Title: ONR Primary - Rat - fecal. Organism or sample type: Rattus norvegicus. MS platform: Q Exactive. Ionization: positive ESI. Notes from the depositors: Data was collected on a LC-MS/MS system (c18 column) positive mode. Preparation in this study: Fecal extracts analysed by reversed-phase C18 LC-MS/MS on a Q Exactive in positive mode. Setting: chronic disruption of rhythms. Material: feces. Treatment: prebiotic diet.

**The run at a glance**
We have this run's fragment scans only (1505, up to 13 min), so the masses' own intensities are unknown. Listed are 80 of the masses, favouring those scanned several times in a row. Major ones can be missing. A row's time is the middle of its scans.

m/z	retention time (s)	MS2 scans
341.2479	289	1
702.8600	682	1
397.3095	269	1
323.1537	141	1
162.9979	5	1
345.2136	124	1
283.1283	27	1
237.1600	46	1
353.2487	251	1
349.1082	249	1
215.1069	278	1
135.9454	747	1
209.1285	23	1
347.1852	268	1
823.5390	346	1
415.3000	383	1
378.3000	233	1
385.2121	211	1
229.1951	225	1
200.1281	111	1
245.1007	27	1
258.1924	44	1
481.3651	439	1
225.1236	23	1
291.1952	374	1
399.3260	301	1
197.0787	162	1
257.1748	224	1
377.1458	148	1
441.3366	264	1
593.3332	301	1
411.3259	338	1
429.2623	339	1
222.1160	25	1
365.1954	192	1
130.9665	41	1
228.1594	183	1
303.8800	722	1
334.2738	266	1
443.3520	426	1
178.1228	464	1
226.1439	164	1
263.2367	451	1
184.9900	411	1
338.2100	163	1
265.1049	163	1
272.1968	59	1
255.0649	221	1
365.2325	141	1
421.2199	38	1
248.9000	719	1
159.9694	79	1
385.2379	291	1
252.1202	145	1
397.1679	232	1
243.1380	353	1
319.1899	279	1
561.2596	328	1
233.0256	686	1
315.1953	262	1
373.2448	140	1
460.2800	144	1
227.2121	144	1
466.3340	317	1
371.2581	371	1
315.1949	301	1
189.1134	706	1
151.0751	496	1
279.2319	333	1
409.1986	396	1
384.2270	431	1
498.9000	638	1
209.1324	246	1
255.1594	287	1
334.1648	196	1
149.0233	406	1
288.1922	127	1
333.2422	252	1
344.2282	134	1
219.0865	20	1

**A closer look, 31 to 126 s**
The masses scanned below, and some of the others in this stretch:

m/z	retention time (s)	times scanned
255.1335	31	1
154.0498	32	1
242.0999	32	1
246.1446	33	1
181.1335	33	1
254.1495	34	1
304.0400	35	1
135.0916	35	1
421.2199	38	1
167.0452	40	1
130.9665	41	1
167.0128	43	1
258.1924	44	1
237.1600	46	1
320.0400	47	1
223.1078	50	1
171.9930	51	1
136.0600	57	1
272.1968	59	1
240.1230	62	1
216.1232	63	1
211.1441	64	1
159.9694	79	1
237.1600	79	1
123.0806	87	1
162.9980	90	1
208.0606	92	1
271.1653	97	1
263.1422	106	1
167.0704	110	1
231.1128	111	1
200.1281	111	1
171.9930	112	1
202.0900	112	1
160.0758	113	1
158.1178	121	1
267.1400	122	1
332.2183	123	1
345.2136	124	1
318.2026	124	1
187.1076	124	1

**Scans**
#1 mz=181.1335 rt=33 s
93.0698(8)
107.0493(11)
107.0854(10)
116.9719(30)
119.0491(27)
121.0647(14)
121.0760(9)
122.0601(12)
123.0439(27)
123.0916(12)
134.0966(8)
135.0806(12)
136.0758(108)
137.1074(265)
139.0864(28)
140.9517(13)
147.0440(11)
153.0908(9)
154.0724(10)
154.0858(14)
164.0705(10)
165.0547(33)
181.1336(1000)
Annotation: The ion is C10H17N2O+. (p = 0.90).
Peaks:
121.0647 = C8H9O+ loss of C2H8N2
122.0601 = C7H8NO+ loss of C3H9N
123.0916 = C7H11N2+ loss of C3H6O
135.0806 = C9H11O+ loss of CH6N2
136.0758 = C8H10NO+ loss of C2H7N
137.1074 = C8H13N2+ loss of C2H4O
139.0864 = C7H11N2O+ loss of C3H6
181.1336 = C10H17N2O+ (precursor)

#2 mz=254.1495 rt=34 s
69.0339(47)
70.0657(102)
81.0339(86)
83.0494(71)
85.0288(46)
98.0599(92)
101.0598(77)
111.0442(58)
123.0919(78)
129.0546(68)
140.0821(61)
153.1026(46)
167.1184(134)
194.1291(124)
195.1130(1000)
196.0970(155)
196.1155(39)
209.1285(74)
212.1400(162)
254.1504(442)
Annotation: Likely formula C12H19N3O3 ([M+H]+, ion C12H20N3O3+). (p = 0.78).
Structure candidates for C12H19N3O3 [M+H]+, most likely first:
19% CC(=O)NCCCC1NC(=O)C2CCCN2C1=O (in silico)
81% other
Peaks:
69.0339 = C4H5O+ loss of C8H15N3O2
70.0657 = C4H8N+ loss of C8H12N2O3
81.0339 = C5H5O+ loss of C7H15N3O2
83.0494 = C5H7O+ loss of C7H13N3O2
85.0288 = C4H5O2+ loss of C8H15N3O
98.0599 = C5H8NO+ loss of C7H12N2O2
101.0598 = C5H9O2+ loss of C7H11N3O
111.0442 = C6H7O2+ loss of C6H13N3O
123.0919 = C7H11N2+ loss of C5H9NO3
129.0546 = C6H9O3+ loss of C6H11N3
140.0821 = C6H10N3O+ loss of C6H10O2
153.1026 = C8H13N2O+ loss of C4H7NO2
167.1184 = C9H15N2O+ loss of C3H5NO2
194.1291 = C10H16N3O+ loss of C2H4O2
195.1130 = C10H15N2O2+ loss of C2H5NO
196.0970 = C10H14NO3+ loss of C2H6N2
209.1285 = C11H17N2O2+ loss of CH3NO
212.1400 = C10H18N3O2+ loss of C2H2O
254.1504 = C12H20N3O3+ (precursor)

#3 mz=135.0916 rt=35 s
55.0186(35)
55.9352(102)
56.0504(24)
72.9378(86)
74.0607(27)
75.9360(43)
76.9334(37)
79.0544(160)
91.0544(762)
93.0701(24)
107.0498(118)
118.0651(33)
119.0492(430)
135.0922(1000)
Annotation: The ion is C8H11N2+. (p = 0.99).
Peaks:
79.0544 = C6H7+ loss of C2H4N2
91.0544 = C7H7+ loss of CH4N2
118.0651 = C8H8N+ loss of NH3
135.0922 = C8H11N2+ (precursor)

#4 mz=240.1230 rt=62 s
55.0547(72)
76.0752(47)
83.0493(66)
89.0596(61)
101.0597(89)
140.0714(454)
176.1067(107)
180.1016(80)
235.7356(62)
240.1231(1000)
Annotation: Best ion formula, uncertain: C12H18NO4+. (p = 0.64).
Peaks:
55.0547 = C4H7+ loss of C8H11NO4
76.0752 = C3H10NO+ loss of C9H8O3
83.0493 = C5H7O+ loss of C7H11NO3
89.0596 = C4H9O2+ loss of C8H9NO2
101.0597 = C5H9O2+ loss of C7H9NO2
140.0714 = C7H10NO2+ loss of C5H8O2
176.1067 = C11H14NO+ loss of CH2O2 + H2O
180.1016 = C10H14NO2+ loss of C2H4O2
240.1231 = C12H18NO4+ (precursor)

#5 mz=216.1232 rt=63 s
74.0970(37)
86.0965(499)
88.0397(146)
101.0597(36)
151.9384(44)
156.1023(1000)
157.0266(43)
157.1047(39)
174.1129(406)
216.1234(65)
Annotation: The ion is C10H18NO4+. (p = 0.99).
Peaks:
86.0965 = C5H12N+ loss of C5H6O4
88.0397 = C3H6NO2+ loss of C7H12O2
156.1023 = C8H14NO2+ loss of C2H4O2
174.1129 = C8H16NO3+ loss of C2H2O
216.1234 = C10H18NO4+ (precursor)

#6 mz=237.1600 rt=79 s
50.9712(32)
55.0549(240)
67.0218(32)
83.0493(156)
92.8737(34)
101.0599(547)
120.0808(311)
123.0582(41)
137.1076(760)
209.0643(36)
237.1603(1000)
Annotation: The ion is C13H21N2O2+. (p = 0.98).
Peaks:
55.0549 = C4H7+ loss of C9H14N2O2
83.0493 = C5H7O+ loss of C8H14N2O
101.0599 = C5H9O2+ loss of C8H12N2
120.0808 = C8H10N+ loss of C5H11NO2
137.1076 = C8H13N2+ loss of C5H8O2
237.1603 = C13H21N2O2+ (precursor)

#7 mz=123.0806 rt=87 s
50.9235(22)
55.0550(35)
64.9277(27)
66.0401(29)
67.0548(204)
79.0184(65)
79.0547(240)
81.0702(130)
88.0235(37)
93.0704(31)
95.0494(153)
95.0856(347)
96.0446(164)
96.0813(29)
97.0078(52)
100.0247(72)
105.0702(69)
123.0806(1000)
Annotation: Likely formula C8H10O ([M+H]+, ion C8H11O+). (p = 0.83).
Peaks:
55.0550 = C4H7+ loss of C4H4O
67.0548 = C5H7+ loss of C3H4O
79.0184 = C5H3O+ loss of C3H8
79.0547 = C6H7+ loss of C2H4O
81.0702 = C6H9+ loss of C2H2O
93.0704 = C7H9+ loss of CH2O
95.0494 = C6H7O+ loss of C2H4
95.0856 = C7H11+ loss of CO
105.0702 = C8H9+ loss of H2O
123.0806 = C8H11O+ (precursor)

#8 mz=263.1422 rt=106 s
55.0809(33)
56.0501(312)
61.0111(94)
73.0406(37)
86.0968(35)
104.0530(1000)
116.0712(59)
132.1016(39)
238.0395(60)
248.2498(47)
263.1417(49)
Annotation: Likely formula C11H22N2O3S ([M+H]+, ion C11H23N2O3S+). (p = 0.97). Class: Carboxylic acids and derivatives.
Peaks:
56.0501 = C3H6N+
61.0111 = C2H5S+
104.0530 = C4H10NS+ loss of C7H13NO3
116.0712 = C5H10NO2+ loss of C6H13NOS
263.1417 = C11H23N2O3S+ (precursor)

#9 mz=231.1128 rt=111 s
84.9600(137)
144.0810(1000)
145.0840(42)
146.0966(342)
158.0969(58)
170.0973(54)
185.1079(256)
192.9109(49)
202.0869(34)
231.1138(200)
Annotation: Likely formula C13H14N2O2 ([M+H]+, ion C13H15N2O2+). (p = 0.96).
Peaks:
144.0810 = C10H10N+ loss of C3H5NO2
146.0966 = C10H12N+ loss of C3H3NO2
158.0969 = C11H12N+ loss of C2H3NO2
170.0973 = C12H12N+ loss of CH3NO2
185.1079 = C12H13N2+ loss of CH2O2
231.1138 = C13H15N2O2+ (precursor)

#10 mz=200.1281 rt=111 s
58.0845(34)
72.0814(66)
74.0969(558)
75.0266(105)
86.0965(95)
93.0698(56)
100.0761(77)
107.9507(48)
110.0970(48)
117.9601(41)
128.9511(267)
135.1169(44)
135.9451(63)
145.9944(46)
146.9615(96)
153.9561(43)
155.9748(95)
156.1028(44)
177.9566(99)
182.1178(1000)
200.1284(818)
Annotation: The ion is C10H18NO3+. (p = 0.99).
Peaks:
72.0814 = C4H10N+ loss of C6H8O3
74.0969 = C4H12N+ loss of C6H6O3
86.0965 = C5H12N+ loss of C5H6O3
93.0698 = C7H9+ loss of C3H9NO3
100.0761 = C5H10NO+ loss of C5H8O2
110.0970 = C7H12N+ loss of C3H6O3
156.1028 = C8H14NO2+ loss of C2H4O
182.1178 = C10H16NO2+ loss of H2O
200.1284 = C10H18NO3+ (precursor)

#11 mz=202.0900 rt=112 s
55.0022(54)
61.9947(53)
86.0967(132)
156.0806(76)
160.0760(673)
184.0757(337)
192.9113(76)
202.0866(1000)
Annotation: Small ions: 86.0967 C5H12N+. No confident formula. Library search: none.

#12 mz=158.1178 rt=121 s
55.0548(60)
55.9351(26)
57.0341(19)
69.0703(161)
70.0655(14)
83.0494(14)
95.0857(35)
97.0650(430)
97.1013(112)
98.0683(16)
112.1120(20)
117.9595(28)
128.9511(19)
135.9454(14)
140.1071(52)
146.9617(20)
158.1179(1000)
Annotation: The ion is C8H16NO2+. (p = 1.00).
Peaks:
55.0548 = C4H7+ loss of C4H9NO2
57.0341 = C3H5O+ loss of C5H11NO
69.0703 = C5H9+ loss of C3H7NO2
95.0857 = C7H11+ loss of CH5NO2
97.0650 = C6H9O+ loss of C2H7NO
97.1013 = C7H13+ loss of CH3NO2
112.1120 = C7H14N+ loss of CH2O2
140.1071 = C8H14NO+ loss of H2O
158.1179 = C8H16NO2+ (precursor)

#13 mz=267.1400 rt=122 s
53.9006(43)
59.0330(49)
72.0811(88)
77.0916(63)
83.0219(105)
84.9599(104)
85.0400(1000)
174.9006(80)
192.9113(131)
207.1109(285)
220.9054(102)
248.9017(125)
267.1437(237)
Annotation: No confident formula. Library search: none.

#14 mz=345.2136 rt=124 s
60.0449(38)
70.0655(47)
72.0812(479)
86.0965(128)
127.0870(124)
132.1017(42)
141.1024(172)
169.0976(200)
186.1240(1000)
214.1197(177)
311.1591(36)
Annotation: Likely formula C15H28N4O5 ([M+H]+, ion C15H29N4O5+). (p = 0.97).
Structure candidates for C15H28N4O5 [M+H]+, most likely first:
11% Asn-Val-Ile, CCC(C)C(NC(=O)C(NC(=O)C(N)CC(N)=O)C(C)C)C(=O)O
5% Asn-Val-Leu, CC(C)CC(NC(=O)C(NC(=O)C(N)CC(N)=O)C(C)C)C(=O)O
84% other
Peaks:
70.0655 = C4H8N+
72.0812 = C4H10N+
86.0965 = C5H12N+
127.0870 = C6H11N2O+
132.1017 = C6H14NO2+
141.1024 = C7H13N2O+
169.0976 = C8H13N2O2+ loss of C7H16N2O3
186.1240 = C8H16N3O2+ loss of C7H13NO3
214.1197 = C9H16N3O3+ loss of C6H13NO2

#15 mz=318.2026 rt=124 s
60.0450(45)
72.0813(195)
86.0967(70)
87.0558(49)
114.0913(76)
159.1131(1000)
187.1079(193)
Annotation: Likely formula C14H27N3O5 ([M+H]+, ion C14H28N3O5+). (p = 1.00). Class: Carboxylic acids and derivatives.
Structure candidates for C14H27N3O5 [M+H]+, most likely first:
15% Ser-Val-Leu, CC(C)CC(NC(=O)C(NC(=O)C(N)CO)C(C)C)C(=O)O
12% Ser-Val-Ile, CCC(C)C(NC(=O)C(NC(=O)C(N)CO)C(C)C)C(=O)O
73% other
Peaks:
60.0450 = C2H6NO+
72.0813 = C4H10N+
86.0967 = C5H12N+
87.0558 = C3H7N2O+
114.0913 = C6H12NO+
159.1131 = C7H15N2O2+ loss of C7H13NO3
187.1079 = C8H15N2O3+ loss of C6H13NO2

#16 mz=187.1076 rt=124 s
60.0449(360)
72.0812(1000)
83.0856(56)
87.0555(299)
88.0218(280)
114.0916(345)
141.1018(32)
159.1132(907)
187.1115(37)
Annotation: The ion is C8H15N2O3+. (p = 1.00). Class: Carboxylic acids and derivatives.
Peaks:
60.0449 = C2H6NO+ loss of C6H9NO2
72.0812 = C4H10N+ loss of C4H5NO3
83.0856 = C6H11+ loss of C2H4N2O3
87.0555 = C3H7N2O+ loss of C5H8O2
114.0916 = C6H12NO+ loss of C2H3NO2
159.1132 = C7H15N2O2+ loss of CO

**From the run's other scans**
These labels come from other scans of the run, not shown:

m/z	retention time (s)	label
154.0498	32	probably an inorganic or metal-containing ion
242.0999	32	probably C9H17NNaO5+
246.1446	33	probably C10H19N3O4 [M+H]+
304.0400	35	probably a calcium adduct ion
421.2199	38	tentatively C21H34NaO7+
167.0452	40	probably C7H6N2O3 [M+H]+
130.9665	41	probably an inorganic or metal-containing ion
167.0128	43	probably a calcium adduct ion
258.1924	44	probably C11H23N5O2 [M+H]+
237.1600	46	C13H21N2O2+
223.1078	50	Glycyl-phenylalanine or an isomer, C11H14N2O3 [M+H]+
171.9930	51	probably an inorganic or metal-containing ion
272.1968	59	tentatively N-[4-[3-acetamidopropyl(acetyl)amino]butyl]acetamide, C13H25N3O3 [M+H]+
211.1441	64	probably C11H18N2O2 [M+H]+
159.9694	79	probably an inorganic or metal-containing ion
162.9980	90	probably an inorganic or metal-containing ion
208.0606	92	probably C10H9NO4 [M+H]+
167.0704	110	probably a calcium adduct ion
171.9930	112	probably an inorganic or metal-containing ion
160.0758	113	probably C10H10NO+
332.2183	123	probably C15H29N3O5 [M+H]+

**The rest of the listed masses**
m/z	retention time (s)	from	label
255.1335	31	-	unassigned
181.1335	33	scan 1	C10H17N2O+
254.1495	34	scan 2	probably C12H19N3O3 [M+H]+
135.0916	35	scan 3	C8H11N2+
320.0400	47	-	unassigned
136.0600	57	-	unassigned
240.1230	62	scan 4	tentatively C12H18NO4+
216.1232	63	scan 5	C10H18NO4+
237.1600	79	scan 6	C13H21N2O2+
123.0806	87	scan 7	probably C8H10O [M+H]+
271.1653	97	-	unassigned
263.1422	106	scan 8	probably C11H22N2O3S [M+H]+
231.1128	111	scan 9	probably C13H14N2O2 [M+H]+
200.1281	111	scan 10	C10H18NO3+
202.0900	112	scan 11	unassigned
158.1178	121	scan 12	C8H16NO2+
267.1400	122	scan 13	unassigned
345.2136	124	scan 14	probably C15H28N4O5 [M+H]+
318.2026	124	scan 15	probably C14H27N3O5 [M+H]+
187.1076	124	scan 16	C8H15N2O3+